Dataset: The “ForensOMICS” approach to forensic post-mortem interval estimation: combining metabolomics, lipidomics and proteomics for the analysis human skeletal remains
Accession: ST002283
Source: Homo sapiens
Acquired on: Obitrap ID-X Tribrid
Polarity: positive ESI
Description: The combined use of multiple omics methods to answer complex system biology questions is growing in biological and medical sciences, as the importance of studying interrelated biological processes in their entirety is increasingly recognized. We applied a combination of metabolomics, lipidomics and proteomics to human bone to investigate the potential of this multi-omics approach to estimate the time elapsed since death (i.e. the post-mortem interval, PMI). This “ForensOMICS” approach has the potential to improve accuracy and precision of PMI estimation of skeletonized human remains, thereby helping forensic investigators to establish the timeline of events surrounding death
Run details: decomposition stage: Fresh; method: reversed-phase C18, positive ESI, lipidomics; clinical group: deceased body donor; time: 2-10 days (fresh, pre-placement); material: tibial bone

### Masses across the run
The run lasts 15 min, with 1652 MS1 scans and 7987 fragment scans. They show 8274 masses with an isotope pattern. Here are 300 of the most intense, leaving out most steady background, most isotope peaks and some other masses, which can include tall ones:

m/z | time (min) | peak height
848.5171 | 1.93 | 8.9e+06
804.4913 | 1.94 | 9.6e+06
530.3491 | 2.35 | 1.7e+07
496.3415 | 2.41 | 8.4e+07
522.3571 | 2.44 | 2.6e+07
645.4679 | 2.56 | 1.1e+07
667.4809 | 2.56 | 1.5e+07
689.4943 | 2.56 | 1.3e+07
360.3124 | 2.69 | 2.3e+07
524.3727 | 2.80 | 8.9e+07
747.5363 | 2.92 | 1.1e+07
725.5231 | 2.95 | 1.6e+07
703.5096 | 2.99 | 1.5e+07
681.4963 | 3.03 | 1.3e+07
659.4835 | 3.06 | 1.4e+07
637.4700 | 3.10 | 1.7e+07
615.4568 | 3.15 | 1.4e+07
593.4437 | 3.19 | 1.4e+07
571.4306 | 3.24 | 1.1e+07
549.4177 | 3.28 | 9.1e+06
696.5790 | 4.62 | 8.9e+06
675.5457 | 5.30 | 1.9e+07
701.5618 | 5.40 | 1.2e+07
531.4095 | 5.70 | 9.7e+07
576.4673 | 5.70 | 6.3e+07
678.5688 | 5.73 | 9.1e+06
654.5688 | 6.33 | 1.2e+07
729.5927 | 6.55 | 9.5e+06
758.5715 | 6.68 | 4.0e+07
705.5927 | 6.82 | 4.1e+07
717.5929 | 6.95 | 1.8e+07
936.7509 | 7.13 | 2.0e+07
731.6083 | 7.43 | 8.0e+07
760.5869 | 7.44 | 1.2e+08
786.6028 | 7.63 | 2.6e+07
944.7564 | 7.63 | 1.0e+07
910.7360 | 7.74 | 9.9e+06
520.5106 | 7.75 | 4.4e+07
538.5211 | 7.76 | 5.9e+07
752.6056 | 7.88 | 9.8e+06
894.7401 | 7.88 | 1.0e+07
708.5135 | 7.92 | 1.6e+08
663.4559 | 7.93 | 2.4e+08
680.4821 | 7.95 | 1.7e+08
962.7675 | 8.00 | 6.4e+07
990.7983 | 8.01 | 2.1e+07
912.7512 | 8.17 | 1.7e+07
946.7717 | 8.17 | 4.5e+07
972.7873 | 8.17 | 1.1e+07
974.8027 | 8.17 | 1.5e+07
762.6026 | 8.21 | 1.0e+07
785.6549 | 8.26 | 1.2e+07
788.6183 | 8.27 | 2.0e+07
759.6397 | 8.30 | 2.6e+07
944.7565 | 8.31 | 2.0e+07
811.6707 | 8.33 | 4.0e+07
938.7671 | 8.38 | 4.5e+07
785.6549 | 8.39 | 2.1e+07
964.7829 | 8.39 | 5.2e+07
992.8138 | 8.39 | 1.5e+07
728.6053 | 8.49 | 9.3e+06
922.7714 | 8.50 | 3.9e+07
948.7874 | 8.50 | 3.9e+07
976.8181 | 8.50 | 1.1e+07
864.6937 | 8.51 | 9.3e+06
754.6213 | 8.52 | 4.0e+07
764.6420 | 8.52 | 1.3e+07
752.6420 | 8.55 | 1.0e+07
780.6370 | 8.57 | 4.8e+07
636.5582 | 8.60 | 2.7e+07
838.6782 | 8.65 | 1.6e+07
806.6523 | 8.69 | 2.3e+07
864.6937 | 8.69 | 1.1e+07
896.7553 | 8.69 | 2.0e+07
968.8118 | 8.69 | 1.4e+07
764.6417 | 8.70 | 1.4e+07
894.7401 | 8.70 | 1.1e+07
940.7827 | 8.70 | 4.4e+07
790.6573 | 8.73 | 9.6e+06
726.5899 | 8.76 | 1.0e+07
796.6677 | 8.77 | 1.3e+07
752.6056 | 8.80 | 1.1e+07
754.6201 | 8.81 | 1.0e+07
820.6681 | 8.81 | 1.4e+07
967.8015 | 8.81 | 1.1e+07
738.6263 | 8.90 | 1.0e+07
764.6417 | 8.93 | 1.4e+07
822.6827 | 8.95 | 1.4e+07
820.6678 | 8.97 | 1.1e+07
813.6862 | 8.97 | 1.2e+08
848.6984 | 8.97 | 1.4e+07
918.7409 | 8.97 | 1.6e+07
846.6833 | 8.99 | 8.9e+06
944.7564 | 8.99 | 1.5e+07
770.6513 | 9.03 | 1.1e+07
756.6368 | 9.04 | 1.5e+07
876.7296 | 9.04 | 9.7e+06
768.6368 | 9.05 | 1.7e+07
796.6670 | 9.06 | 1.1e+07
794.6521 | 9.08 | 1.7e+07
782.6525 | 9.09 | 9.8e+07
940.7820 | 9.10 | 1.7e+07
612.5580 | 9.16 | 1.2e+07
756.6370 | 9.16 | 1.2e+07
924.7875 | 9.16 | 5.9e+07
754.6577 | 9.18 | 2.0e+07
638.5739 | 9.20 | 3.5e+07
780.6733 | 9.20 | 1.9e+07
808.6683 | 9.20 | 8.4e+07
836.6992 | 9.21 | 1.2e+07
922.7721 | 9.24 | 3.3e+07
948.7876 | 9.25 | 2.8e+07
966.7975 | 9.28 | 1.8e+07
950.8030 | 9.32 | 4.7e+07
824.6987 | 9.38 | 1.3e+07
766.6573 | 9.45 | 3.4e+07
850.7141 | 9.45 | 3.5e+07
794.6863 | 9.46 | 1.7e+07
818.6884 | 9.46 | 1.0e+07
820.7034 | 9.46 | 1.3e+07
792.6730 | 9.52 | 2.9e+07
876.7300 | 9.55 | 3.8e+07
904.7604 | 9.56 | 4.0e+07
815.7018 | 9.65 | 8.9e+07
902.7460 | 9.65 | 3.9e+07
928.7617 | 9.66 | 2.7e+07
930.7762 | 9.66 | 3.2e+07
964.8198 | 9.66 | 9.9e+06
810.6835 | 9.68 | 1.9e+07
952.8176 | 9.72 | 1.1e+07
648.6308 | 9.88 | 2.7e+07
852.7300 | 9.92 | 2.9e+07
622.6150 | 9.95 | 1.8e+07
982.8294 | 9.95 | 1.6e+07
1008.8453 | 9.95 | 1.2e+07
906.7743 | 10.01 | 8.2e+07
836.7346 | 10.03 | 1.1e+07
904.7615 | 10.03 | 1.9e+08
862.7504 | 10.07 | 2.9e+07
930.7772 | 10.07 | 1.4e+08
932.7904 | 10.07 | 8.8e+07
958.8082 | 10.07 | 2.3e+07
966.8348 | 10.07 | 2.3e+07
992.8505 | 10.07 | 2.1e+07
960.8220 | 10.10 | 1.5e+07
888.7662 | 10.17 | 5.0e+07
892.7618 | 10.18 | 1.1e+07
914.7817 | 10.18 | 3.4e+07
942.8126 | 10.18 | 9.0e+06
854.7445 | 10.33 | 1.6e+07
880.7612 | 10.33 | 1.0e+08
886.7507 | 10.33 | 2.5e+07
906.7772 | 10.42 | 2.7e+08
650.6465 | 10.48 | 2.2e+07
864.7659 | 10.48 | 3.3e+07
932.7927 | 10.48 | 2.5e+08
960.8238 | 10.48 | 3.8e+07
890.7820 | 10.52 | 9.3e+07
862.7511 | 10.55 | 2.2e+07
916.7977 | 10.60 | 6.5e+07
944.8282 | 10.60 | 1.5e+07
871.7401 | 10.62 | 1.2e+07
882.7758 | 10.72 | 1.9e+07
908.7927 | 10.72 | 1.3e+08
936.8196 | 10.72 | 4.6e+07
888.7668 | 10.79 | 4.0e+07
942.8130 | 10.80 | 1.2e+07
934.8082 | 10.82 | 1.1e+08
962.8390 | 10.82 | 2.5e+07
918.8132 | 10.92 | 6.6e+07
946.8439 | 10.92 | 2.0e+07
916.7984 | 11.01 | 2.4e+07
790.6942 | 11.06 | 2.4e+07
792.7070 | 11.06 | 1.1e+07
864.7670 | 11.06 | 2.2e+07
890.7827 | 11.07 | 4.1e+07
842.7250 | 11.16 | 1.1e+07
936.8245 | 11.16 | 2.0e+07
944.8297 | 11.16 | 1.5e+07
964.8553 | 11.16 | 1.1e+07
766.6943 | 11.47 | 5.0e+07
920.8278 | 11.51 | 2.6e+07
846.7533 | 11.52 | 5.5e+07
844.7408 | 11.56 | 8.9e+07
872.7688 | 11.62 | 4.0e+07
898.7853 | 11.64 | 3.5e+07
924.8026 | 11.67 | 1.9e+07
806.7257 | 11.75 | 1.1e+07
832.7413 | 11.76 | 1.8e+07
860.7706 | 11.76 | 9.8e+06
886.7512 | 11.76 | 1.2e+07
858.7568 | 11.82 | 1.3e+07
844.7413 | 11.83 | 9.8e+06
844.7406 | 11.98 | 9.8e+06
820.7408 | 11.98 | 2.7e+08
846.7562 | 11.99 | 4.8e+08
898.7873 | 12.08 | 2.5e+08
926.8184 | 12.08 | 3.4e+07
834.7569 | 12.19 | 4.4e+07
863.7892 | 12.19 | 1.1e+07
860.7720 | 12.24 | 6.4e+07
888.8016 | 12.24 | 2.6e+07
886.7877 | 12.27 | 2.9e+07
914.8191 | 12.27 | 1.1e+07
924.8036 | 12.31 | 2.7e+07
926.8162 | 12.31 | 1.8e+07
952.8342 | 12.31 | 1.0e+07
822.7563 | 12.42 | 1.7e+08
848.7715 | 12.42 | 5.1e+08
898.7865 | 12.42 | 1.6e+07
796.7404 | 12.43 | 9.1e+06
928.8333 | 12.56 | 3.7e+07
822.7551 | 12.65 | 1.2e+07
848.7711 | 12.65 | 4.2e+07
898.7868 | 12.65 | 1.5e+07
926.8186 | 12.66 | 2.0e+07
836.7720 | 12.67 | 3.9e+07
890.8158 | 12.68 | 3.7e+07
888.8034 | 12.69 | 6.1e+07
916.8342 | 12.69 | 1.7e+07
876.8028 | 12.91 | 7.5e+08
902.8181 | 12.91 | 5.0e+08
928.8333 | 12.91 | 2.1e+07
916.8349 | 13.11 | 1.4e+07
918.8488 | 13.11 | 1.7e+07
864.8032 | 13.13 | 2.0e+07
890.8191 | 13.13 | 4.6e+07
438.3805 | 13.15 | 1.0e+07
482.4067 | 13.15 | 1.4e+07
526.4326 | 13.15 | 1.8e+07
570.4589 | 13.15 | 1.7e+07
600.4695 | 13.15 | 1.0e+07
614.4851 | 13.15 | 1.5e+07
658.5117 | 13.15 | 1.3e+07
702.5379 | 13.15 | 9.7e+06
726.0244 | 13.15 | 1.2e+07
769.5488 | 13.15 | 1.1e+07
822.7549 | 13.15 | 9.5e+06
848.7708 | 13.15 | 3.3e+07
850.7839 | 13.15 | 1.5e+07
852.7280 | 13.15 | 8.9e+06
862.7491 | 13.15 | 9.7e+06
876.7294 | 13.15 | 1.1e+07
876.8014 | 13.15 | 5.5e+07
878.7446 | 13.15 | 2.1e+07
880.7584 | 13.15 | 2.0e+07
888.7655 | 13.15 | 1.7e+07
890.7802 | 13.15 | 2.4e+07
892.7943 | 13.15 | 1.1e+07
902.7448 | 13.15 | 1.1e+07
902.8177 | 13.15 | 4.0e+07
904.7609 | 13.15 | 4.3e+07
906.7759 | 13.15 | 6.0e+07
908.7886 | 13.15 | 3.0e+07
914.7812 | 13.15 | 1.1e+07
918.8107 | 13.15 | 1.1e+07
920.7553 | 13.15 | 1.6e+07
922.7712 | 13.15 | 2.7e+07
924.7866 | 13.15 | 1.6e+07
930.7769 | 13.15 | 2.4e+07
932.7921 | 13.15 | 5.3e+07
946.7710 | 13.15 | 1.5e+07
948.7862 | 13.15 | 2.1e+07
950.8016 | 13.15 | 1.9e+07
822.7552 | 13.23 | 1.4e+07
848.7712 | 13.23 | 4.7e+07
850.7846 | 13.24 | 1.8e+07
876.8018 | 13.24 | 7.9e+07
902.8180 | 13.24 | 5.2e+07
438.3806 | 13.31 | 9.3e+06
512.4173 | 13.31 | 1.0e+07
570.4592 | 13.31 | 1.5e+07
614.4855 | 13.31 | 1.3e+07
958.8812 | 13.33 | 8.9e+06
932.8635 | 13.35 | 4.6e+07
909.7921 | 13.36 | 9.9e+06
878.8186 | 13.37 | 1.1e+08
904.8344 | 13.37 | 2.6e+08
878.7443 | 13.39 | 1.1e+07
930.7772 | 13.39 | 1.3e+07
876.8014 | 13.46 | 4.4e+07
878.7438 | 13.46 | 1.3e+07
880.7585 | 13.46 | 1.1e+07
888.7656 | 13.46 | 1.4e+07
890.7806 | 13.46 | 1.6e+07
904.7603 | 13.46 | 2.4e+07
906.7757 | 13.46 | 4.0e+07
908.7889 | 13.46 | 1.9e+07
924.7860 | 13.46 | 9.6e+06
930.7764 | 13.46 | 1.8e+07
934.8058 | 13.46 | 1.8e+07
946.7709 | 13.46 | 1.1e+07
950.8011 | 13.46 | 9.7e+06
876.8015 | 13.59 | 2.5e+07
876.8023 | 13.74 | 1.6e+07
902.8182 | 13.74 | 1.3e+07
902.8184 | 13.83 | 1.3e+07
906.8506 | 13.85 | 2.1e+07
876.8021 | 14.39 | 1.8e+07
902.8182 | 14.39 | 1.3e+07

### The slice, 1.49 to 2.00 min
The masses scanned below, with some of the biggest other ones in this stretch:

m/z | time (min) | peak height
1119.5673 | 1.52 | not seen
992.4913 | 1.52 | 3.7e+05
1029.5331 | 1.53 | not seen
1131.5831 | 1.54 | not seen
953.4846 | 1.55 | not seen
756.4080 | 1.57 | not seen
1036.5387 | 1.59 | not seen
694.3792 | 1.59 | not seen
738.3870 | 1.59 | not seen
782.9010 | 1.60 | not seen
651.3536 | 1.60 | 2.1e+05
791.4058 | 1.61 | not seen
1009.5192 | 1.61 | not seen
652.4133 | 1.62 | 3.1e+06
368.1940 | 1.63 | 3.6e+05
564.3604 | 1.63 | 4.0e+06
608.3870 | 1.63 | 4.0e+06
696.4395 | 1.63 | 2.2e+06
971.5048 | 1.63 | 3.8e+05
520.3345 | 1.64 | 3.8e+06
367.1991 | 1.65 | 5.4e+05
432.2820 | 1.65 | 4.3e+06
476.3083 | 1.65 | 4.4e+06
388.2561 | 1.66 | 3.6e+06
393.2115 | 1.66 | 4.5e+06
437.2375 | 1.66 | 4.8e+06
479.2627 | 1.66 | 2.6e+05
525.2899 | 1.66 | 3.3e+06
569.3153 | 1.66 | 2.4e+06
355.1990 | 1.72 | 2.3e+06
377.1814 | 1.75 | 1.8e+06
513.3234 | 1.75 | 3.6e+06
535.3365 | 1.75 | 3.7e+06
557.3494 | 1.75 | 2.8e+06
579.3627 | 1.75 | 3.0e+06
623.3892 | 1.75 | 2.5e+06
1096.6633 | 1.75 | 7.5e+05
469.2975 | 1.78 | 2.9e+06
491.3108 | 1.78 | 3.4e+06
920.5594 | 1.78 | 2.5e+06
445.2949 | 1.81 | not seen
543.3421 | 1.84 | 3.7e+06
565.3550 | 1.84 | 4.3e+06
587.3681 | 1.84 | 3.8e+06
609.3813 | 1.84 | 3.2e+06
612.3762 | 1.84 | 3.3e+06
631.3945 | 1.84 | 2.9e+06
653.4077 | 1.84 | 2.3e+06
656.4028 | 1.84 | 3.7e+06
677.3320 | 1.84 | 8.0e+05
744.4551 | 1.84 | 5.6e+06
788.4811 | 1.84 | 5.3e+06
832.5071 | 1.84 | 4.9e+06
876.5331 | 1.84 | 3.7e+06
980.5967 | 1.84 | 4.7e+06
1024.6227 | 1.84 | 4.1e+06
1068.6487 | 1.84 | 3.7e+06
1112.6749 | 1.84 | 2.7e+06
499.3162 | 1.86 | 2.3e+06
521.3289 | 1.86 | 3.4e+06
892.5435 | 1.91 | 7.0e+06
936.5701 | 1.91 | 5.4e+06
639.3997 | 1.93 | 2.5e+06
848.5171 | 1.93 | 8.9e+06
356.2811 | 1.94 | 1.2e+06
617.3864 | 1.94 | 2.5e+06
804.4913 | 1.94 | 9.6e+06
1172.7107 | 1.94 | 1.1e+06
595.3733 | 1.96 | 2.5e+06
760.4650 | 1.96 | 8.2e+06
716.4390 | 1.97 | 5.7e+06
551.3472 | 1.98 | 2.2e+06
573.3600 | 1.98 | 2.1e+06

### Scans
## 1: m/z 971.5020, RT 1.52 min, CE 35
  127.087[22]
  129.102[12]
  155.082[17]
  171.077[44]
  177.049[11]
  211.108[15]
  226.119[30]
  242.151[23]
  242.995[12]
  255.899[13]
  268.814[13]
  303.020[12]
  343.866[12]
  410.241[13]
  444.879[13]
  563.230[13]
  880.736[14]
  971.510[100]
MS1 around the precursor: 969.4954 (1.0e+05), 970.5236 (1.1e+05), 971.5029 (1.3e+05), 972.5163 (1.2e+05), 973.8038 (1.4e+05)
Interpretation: Fragments with one fitting formula: 171.077 C7H11N2O3+, 155.082 C7H11N2O2+, 129.102 C6H13N2O+, 127.087 C6H11N2O+.

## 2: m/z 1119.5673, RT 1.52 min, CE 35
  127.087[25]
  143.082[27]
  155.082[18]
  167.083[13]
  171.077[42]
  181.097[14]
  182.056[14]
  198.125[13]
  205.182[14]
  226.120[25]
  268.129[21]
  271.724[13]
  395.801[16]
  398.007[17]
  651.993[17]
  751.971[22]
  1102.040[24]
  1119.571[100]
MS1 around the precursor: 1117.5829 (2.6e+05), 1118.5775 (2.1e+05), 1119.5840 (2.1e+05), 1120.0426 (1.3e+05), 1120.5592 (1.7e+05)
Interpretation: Fragments with one fitting formula: 171.077 C7H11N2O3+, 155.082 C7H11N2O2+, 143.082 C6H11N2O2+, 127.087 C6H11N2O+.

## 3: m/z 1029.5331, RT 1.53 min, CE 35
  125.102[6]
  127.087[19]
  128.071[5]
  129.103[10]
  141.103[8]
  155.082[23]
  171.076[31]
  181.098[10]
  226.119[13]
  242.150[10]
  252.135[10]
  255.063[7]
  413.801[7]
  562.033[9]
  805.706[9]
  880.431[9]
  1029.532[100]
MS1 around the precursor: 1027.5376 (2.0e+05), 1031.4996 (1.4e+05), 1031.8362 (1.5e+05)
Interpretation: Fragments with one fitting formula: 171.076 C7H11N2O3+, 155.082 C7H11N2O2+, 141.103 C7H13N2O+, 129.103 C6H13N2O+, 128.071 C6H10NO2+, 127.087 C6H11N2O+.

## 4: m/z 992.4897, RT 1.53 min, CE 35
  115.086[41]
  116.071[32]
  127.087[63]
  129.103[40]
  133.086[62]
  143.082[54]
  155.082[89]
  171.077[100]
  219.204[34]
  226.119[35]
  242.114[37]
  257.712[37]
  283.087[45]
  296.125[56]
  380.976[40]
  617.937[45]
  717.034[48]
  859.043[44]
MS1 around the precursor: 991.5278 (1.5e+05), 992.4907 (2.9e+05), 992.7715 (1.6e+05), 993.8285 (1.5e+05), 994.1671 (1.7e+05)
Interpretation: Fragments with one fitting formula: 171.077 C7H11N2O3+, 155.082 C7H11N2O2+, 143.082 C6H11N2O2+, 133.086 C6H13O3+, 129.103 C6H13N2O+, 127.087 C6H11N2O+, 116.071 C5H10NO2+, 115.086 C5H11N2O+. The spectrum may be mixed.

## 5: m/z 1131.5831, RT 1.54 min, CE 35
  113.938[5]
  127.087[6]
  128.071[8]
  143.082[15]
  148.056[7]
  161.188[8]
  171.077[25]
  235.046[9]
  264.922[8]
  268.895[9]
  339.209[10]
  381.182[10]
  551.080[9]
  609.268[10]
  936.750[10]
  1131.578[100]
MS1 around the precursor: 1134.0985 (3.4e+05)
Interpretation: Fragments with one fitting formula: 171.077 C7H11N2O3+, 143.082 C6H11N2O2+, 128.071 C6H10NO2+, 127.087 C6H11N2O+.

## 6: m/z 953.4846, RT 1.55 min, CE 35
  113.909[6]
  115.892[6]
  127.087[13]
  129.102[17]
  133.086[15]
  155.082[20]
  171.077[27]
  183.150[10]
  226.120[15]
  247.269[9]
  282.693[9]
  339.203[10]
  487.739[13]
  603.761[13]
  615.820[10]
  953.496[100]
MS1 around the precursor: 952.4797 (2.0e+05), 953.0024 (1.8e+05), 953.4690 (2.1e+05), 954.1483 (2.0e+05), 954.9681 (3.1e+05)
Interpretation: Fragments with one fitting formula: 171.077 C7H11N2O3+, 155.082 C7H11N2O2+, 133.086 C6H13O3+, 129.102 C6H13N2O+, 127.087 C6H11N2O+.

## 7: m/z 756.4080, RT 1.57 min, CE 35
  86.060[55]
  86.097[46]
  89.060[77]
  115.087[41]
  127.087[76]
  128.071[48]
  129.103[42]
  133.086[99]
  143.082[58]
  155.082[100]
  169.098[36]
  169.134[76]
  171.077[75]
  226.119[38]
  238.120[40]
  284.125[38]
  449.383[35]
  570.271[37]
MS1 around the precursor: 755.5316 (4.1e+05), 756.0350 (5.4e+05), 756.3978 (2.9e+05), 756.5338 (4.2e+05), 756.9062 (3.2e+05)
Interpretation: Fragments with one fitting formula: 169.134 C9H17N2O+, 143.082 C6H11N2O2+, 133.086 C6H13O3+, 129.103 C6H13N2O+, 128.071 C6H10NO2+, 127.087 C6H11N2O+, 115.087 C5H11N2O+, 89.060 C4H9O2+, 86.097 C5H12N+, 86.060 C4H8NO+.

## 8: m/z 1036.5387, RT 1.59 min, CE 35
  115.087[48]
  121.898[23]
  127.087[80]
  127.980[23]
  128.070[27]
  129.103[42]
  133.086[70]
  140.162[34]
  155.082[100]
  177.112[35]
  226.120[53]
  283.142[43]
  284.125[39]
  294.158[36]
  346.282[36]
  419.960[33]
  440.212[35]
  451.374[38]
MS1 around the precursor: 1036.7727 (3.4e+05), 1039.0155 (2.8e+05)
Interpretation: Fragments with one fitting formula: 155.082 C7H11N2O2+, 133.086 C6H13O3+, 129.103 C6H13N2O+, 127.087 C6H11N2O+, 115.087 C5H11N2O+.

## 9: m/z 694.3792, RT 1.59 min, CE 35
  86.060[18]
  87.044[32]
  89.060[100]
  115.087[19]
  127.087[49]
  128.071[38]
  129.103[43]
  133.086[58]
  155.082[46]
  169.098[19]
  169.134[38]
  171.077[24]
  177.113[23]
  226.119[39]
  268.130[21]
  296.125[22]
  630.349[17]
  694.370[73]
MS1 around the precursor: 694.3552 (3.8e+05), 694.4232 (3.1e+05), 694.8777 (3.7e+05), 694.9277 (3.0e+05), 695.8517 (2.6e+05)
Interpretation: Fragments with one fitting formula: 171.077 C7H11N2O3+, 169.134 C9H17N2O+, 169.098 C8H13N2O2+, 155.082 C7H11N2O2+, 133.086 C6H13O3+, 129.103 C6H13N2O+, 128.071 C6H10NO2+, 127.087 C6H11N2O+, 115.087 C5H11N2O+, 89.060 C4H9O2+, 87.044 C4H7O2+, 86.060 C4H8NO+.

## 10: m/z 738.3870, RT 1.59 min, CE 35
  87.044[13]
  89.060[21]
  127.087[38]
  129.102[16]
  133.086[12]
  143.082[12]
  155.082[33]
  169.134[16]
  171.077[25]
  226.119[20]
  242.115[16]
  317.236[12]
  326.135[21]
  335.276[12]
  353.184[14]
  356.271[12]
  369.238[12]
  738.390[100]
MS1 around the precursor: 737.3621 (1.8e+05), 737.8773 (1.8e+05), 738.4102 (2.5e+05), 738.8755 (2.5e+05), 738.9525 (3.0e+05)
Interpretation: Fragments with one fitting formula: 171.077 C7H11N2O3+, 169.134 C9H17N2O+, 155.082 C7H11N2O2+, 143.082 C6H11N2O2+, 133.086 C6H13O3+, 129.102 C6H13N2O+, 127.087 C6H11N2O+, 89.060 C4H9O2+, 87.044 C4H7O2+.

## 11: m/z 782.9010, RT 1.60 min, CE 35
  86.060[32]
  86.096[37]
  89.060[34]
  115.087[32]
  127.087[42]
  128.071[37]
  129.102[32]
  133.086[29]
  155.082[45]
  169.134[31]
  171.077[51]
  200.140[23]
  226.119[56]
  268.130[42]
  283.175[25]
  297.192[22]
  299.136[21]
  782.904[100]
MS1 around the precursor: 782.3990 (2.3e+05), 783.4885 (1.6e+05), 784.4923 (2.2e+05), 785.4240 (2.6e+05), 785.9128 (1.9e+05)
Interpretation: Fragments with one fitting formula: 171.077 C7H11N2O3+, 169.134 C9H17N2O+, 155.082 C7H11N2O2+, 133.086 C6H13O3+, 129.102 C6H13N2O+, 128.071 C6H10NO2+, 127.087 C6H11N2O+, 115.087 C5H11N2O+, 89.060 C4H9O2+, 86.096 C5H12N+, 86.060 C4H8NO+.

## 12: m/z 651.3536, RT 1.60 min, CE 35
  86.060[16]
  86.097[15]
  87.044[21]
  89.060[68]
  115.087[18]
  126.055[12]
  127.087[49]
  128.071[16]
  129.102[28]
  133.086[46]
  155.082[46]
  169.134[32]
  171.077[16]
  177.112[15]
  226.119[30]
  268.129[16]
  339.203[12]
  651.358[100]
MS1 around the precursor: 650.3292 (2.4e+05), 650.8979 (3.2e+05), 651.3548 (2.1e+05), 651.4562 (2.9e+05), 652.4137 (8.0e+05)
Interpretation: Fragments with one fitting formula: 171.077 C7H11N2O3+, 169.134 C9H17N2O+, 155.082 C7H11N2O2+, 133.086 C6H13O3+, 129.102 C6H13N2O+, 128.071 C6H10NO2+, 127.087 C6H11N2O+, 126.055 C6H8NO2+, 115.087 C5H11N2O+, 89.060 C4H9O2+, 87.044 C4H7O2+, 86.097 C5H12N+, 86.060 C4H8NO+. The spectrum may be mixed.

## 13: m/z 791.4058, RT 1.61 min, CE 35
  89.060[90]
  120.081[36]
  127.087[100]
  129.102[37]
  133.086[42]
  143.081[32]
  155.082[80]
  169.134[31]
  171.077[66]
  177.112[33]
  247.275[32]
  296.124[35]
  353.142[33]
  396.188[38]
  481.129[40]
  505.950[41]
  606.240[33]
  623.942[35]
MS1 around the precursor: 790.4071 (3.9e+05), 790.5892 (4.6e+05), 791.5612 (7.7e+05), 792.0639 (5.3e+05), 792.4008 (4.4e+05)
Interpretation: Fragments with one fitting formula: 171.077 C7H11N2O3+, 169.134 C9H17N2O+, 155.082 C7H11N2O2+, 143.081 C6H11N2O2+, 133.086 C6H13O3+, 129.102 C6H13N2O+, 127.087 C6H11N2O+, 120.081 C8H10N+, 89.060 C4H9O2+.

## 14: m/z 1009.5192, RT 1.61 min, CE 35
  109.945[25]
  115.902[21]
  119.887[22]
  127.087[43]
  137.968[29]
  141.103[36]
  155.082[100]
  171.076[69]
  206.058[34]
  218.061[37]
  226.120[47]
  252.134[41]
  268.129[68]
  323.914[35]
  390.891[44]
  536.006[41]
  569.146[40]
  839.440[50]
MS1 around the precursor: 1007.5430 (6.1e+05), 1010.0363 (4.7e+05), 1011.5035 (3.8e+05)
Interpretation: Fragments with one fitting formula: 171.076 C7H11N2O3+, 155.082 C7H11N2O2+, 141.103 C7H13N2O+, 127.087 C6H11N2O+.

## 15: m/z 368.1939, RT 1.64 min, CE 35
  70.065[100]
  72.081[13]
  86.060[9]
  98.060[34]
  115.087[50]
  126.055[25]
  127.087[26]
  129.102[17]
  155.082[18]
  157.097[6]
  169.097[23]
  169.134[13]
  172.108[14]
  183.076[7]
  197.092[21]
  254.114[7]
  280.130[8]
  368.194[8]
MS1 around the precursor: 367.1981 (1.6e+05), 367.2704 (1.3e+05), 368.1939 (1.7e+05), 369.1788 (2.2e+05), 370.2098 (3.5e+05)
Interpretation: Likely formula C16H25N5O5 ([M+H]+, ion C16H26N5O5+). Confidence 0.91. Likely class: Polypeptides.
Assigned peaks: 368.194 precursor | 280.130 C13H18N3O4+ (C3H8N2O lost) | 254.114 C11H16N3O4+ (C5H10N2O lost) | 197.092 C9H13N2O3+ (C7H13N3O2 lost) | 183.076 C8H11N2O3+ (C8H15N3O2 lost) | 172.108 C7H14N3O2+ (C9H12N2O3 lost) | 169.134 C9H17N2O+ (C7H9N3O4 lost) | 169.097 C8H13N2O2+ (C8H13N3O3 lost) | 157.097 C7H13N2O2+ | 155.082 C7H11N2O2+ | 129.102 C6H13N2O+ | 127.087 C6H11N2O+ | 126.055 C6H8NO2+ | 115.087 C5H11N2O+ | 98.060 C5H8NO+ | 86.060 C4H8NO+ | 72.081 C4H10N+ | 70.065 C4H8N+
Chance of each structure for C16H25N5O5 [M+H]+: CC(NC(=O)C1CCCN1C=O)C(=O)NCC(=O)N1CCCC1C(N)=O (in silico) (0.20) | none of these (0.80)

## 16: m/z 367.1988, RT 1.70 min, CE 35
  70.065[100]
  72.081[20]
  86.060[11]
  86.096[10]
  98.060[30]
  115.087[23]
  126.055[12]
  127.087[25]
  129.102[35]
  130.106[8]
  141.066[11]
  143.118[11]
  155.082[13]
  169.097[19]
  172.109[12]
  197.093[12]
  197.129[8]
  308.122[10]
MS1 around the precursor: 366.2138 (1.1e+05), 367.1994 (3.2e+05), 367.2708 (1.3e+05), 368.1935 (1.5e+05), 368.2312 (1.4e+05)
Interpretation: Likely formula C17H26N4O5 ([M+H]+, ion C17H27N4O5+). Confidence 0.96. Likely class: Carboxylic acids and derivatives.
Assigned peaks: 197.129 C10H17N2O2+ (C7H10N2O3 lost) | 197.093 C9H13N2O3+ (C8H14N2O2 lost) | 172.109 C7H14N3O2+ (C10H13NO3 lost) | 169.097 C8H13N2O2+ (C9H14N2O3 lost) | 155.082 C7H11N2O2+ | 143.118 C7H15N2O+ | 141.066 C6H9N2O2+ | 129.102 C6H13N2O+ | 127.087 C6H11N2O+ | 126.055 C6H8NO2+ | 115.087 C5H11N2O+ | 98.060 C5H8NO+ | 86.096 C5H12N+ | 86.060 C4H8NO+ | 72.081 C4H10N+ | 70.065 C4H8N+

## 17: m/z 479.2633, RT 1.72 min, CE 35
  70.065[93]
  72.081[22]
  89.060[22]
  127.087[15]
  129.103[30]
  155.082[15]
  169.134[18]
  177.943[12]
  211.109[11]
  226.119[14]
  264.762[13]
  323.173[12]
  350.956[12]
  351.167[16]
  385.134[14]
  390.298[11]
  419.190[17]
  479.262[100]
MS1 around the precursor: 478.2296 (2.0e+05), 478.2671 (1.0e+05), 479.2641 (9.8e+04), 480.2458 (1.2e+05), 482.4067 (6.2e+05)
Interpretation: Fragments with one fitting formula: 169.134 C9H17N2O+, 155.082 C7H11N2O2+, 129.103 C6H13N2O+, 127.087 C6H11N2O+, 89.060 C4H9O2+, 72.081 C4H10N+, 70.065 C4H8N+.

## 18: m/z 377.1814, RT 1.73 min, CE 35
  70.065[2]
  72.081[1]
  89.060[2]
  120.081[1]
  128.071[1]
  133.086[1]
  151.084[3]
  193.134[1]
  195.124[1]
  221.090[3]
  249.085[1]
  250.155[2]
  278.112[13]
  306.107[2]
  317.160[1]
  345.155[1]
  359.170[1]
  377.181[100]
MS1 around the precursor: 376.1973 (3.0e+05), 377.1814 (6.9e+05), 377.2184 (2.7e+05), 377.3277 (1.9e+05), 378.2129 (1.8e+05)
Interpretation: Ion formula probably C16H26N4NaO5+. Confidence 0.75.
Assigned peaks: 377.181 precursor | 359.170 C16H24N4NaO4+ (H2O lost) | 317.160 C14H22N4NaO3+ (C2H4O2 lost) | 306.107 C12H17N3NaO5+ (C4H9N lost) | 278.112 C11H17N3NaO4+ (C5H9NO lost) | 250.155 C13H20N3O2+ (C3H6NNaO3 lost) | 249.085 C10H14N2NaO4+ (C6H12N2O lost) | 221.090 C9H14N2NaO3+ (C7H12N2O2 lost) | 195.124 C9H15N4O+ (C7H11NaO4 lost) | 193.134 C11H17N2O+ (C5H9N2NaO4 lost) | 151.084 C6H12N2NaO+ | 133.086 C6H13O3+ | 128.071 C6H10NO2+ | 120.081 C8H10N+ | 89.060 C4H9O2+ | 72.081 C4H10N+ | 70.065 C4H8N+

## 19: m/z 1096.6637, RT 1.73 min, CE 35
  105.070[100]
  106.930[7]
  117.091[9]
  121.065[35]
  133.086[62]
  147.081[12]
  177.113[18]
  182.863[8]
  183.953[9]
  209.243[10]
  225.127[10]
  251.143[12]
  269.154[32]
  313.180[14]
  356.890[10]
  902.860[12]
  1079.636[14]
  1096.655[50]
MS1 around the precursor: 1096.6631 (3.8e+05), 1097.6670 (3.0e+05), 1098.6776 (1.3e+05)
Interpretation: Mass differences fit NH3 to 1079.636. Fragments with one fitting formula: 133.086 C6H13O3+, 121.065 C8H9O+, 117.091 C6H13O2+, 105.070 C8H9+.

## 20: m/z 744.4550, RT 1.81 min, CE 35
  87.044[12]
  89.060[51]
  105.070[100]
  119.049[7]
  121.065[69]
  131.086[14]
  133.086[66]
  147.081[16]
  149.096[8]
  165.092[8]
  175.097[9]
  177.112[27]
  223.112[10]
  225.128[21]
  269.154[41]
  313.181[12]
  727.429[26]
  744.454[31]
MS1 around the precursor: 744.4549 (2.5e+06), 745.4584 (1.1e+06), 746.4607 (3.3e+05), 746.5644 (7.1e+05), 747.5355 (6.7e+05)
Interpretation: Likely formula C38H62O13 ([M+NH4]+, ion C38H66NO13+). Confidence 0.89.
Assigned peaks: 744.454 precursor | 727.429 C38H63O13+ (NH3 lost) | 313.181 C20H25O3+ | 269.154 C18H21O2+ | 225.128 C16H17O+ | 223.112 C16H15O+ | 177.112 C8H17O4+ | 175.097 C8H15O4+ | 165.092 C10H13O2+ | 149.096 C10H13O+ | 147.081 C10H11O+ | 133.086 C6H13O3+ | 131.086 C10H11+ | 121.065 C8H9O+ | 119.049 C8H7O+ | 105.070 C8H9+ | 89.060 C4H9O2+ | 87.044 C4H7O2+

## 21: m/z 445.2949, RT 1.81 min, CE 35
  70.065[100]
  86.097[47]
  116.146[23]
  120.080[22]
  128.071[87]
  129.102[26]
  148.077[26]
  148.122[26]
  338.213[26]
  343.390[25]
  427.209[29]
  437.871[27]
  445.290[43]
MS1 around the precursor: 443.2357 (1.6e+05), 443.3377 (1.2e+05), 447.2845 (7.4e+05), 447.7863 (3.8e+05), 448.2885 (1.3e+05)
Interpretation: Fragments with one fitting formula: 129.102 C6H13N2O+, 128.071 C6H10NO2+, 120.080 C8H10N+, 86.097 C5H12N+, 70.065 C4H8N+.

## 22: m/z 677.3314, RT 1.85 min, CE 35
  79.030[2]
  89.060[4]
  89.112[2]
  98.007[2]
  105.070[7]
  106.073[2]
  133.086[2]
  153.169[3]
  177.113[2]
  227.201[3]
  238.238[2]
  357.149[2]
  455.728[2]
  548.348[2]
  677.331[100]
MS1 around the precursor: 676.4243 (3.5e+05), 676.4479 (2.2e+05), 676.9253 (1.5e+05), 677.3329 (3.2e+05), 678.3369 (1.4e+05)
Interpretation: Likely formula C34H54O11 ([M+K]+, ion C34H54KO11+). This ion alone may not settle the call. Confidence 0.91.
Assigned peaks: 677.331 precursor | 357.149 C24H21O3+ | 227.201 C14H27O2+ | 177.113 C8H17O4+ | 133.086 C6H13O3+ | 105.070 C8H9+ | 89.060 C4H9O2+

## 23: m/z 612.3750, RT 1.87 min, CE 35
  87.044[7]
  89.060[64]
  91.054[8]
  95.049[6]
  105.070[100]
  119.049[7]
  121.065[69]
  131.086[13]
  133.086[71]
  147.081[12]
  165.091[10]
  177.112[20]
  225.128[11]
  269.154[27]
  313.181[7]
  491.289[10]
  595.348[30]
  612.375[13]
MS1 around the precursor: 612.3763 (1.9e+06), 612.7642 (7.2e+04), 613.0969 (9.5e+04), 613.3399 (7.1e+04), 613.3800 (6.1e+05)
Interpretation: Likely formula C32H50O10 ([M+NH4]+, ion C32H54NO10+). Confidence 0.88.
Assigned peaks: 612.375 precursor | 595.348 C32H51O10+ (NH3 lost) | 491.289 C27H41NO7+• | 313.181 C20H25O3+ | 269.154 C18H21O2+ | 225.128 C16H17O+ | 177.112 C8H17O4+ | 165.091 C10H13O2+ | 147.081 C10H11O+ | 133.086 C6H13O3+ | 131.086 C10H11+ | 121.065 C8H9O+ | 119.049 C8H7O+ | 105.070 C8H9+ | 95.049 C6H7O+ | 91.054 C7H7+ | 89.060 C4H9O2+ | 87.044 C4H7O2+
Chance of each structure for C32H50O10 [M+NH4]+: CC(c1ccccc1)c1ccc(OCCOCCOCCOCCOCCOCCOCCOCCOCCO)cc1 (in silico) (0.09) | OCCOCCOCCOCCOCCOCCOCCOCCOCCOc1ccccc1CCc1ccccc1 (in silico) (0.03) | none of these (0.88)

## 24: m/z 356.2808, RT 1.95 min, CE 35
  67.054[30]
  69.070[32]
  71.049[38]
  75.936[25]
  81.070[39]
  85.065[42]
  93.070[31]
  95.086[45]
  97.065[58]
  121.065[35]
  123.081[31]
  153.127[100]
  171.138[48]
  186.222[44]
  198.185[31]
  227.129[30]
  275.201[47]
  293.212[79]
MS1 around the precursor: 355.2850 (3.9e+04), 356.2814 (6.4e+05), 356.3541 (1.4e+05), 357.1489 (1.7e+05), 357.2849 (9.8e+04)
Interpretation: Ion formula probably C20H38NO4+. Confidence 0.66.
Assigned peaks: 293.212 C18H29O3+ | 275.201 C18H27O2+ | 227.129 C12H19O4+ (C8H19N lost) | 198.185 C12H24NO+ (C8H14O3 lost) | 186.222 C12H28N+ (C8H10O4 lost) | 171.138 C10H19O2+ (C10H19NO2 lost) | 153.127 C10H17O+ | 123.081 C8H11O+ | 121.065 C8H9O+ | 97.065 C6H9O+ | 95.086 C7H11+ | 93.070 C7H9+ | 85.065 C5H9O+ | 81.070 C6H9+ | 71.049 C4H7O+ | 69.070 C5H9+ | 67.054 C5H7+

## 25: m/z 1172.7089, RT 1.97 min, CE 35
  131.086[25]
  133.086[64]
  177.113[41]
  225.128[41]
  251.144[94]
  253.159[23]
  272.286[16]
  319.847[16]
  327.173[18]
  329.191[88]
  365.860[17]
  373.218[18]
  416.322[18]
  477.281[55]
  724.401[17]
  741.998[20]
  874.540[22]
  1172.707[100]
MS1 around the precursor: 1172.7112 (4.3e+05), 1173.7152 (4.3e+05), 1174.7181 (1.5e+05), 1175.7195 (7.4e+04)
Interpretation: Fragments with one fitting formula: 133.086 C6H13O3+, 131.086 C10H11+.

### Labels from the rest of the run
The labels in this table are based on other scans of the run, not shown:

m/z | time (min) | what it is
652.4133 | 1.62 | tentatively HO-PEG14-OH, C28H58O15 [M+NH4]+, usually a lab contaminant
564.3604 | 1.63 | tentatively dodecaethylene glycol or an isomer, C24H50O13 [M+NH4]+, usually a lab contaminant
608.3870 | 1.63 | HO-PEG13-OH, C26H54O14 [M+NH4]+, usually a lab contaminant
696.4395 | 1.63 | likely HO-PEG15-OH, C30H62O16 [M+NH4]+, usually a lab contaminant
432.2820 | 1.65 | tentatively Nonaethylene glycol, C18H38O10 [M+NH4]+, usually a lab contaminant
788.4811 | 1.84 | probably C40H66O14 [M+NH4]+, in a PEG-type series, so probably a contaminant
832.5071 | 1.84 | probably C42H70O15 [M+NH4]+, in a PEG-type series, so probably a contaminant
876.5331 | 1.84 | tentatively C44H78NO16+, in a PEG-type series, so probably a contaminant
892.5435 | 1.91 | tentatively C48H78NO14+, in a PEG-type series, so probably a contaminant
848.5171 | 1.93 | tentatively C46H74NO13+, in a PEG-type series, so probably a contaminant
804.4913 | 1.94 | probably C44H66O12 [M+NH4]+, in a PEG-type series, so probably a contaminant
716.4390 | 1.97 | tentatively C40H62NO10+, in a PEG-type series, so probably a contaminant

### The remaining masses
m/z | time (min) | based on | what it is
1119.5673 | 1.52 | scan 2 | unknown
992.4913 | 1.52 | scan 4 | unknown
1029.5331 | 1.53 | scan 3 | unknown
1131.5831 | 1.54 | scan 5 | unknown
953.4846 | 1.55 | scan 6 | unknown
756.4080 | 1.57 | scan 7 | unknown
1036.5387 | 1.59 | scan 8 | unknown
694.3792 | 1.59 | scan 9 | unknown
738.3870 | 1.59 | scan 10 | unknown
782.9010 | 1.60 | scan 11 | unknown
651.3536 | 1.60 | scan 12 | unknown
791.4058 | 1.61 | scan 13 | unknown
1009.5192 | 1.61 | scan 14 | unknown
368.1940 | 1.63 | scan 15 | probably C16H25N5O5 [M+H]+
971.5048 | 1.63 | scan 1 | unknown
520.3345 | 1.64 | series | likely a PEG-type polymer or detergent, in a series with steps of C2H4O
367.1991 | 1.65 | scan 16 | probably C17H26N4O5 [M+H]+
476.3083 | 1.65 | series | likely a PEG-type polymer or detergent, in a series with steps of C2H4O
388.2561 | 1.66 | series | likely a PEG-type polymer or detergent, in a series with steps of C2H4O
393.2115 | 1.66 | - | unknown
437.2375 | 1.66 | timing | probably [M+Na]+ of the molecule that gives 432.2820 (tentatively Nonaethylene glycol), usually a lab contaminant
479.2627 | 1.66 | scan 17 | unknown
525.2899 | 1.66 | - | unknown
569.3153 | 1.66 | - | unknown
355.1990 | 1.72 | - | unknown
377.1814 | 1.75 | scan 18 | tentatively C16H26N4NaO5+
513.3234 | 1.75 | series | likely a PEG-type polymer or detergent, in a series with steps of C2H4O
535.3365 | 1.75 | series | likely a PEG-type polymer or detergent, in a series with steps of C2H4O
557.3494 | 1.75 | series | likely a PEG-type polymer or detergent, in a series with steps of C2H4O
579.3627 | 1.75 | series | likely a PEG-type polymer or detergent, in a series with steps of C2H4O
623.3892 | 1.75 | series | likely a PEG-type polymer or detergent, in a series with steps of C2H4O
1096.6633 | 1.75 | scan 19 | unknown
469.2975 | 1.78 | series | likely a PEG-type polymer or detergent, in a series with steps of C2H4O
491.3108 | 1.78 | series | likely a PEG-type polymer or detergent, in a series with steps of C2H4O
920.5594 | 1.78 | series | likely a PEG-type polymer or detergent, in a series with steps of C2H4O
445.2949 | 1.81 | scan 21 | unknown
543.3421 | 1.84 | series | likely a PEG-type polymer or detergent, in a series with steps of C2H4O
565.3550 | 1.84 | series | likely a PEG-type polymer or detergent, in a series with steps of C2H4O
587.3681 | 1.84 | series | likely a PEG-type polymer or detergent, in a series with steps of C2H4O
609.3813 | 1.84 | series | likely a PEG-type polymer or detergent, in a series with steps of C2H4O
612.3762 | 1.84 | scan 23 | probably C32H50O10 [M+NH4]+
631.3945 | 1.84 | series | likely a PEG-type polymer or detergent, in a series with steps of C2H4O
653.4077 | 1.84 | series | likely a PEG-type polymer or detergent, in a series with steps of C2H4O
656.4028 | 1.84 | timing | probably [M+NH4]+ of the molecule that gives 677.3320 (C34H54O11)
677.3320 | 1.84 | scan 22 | probably C34H54O11 [M+K]+
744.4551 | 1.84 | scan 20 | probably C38H62O13 [M+NH4]+, in a PEG-type series, so probably a contaminant
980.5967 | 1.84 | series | likely a PEG-type polymer or detergent, in a series with steps of C2H4O
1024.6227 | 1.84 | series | likely a PEG-type polymer or detergent, in a series with steps of C2H4O
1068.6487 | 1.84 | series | likely a PEG-type polymer or detergent, in a series with steps of C2H4O
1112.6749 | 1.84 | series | likely a PEG-type polymer or detergent, in a series with steps of C2H4O
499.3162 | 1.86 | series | likely a PEG-type polymer or detergent, in a series with steps of C2H4O
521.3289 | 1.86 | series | likely a PEG-type polymer or detergent, in a series with steps of C2H4O
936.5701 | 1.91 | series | likely a PEG-type polymer or detergent, in a series with steps of C2H4O
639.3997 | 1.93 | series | likely a PEG-type polymer or detergent, in a series with steps of C2H4O
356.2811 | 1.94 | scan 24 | tentatively C20H38NO4+
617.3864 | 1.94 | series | likely a PEG-type polymer or detergent, in a series with steps of C2H4O
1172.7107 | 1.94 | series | likely a PEG-type polymer or detergent, in a series with steps of C2H4O
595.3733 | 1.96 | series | likely a PEG-type polymer or detergent, in a series with steps of C2H4O
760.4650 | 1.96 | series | likely a PEG-type polymer or detergent, in a series with steps of C2H4O
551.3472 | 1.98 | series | likely a PEG-type polymer or detergent, in a series with steps of C2H4O
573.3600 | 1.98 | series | likely a PEG-type polymer or detergent, in a series with steps of C2H4O

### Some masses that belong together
- At 1.65 min, 2 masses probably come from one molecule, tentatively Nonaethylene glycol (C18H38O10), usually a lab contaminant: 432.2820 [M+NH4]+ and 437.2375 [M+Na]+.
- At 1.84 min, 2 masses probably come from one molecule, C34H54O11: 677.3320 [M+K]+ and 656.4028 [M+NH4]+.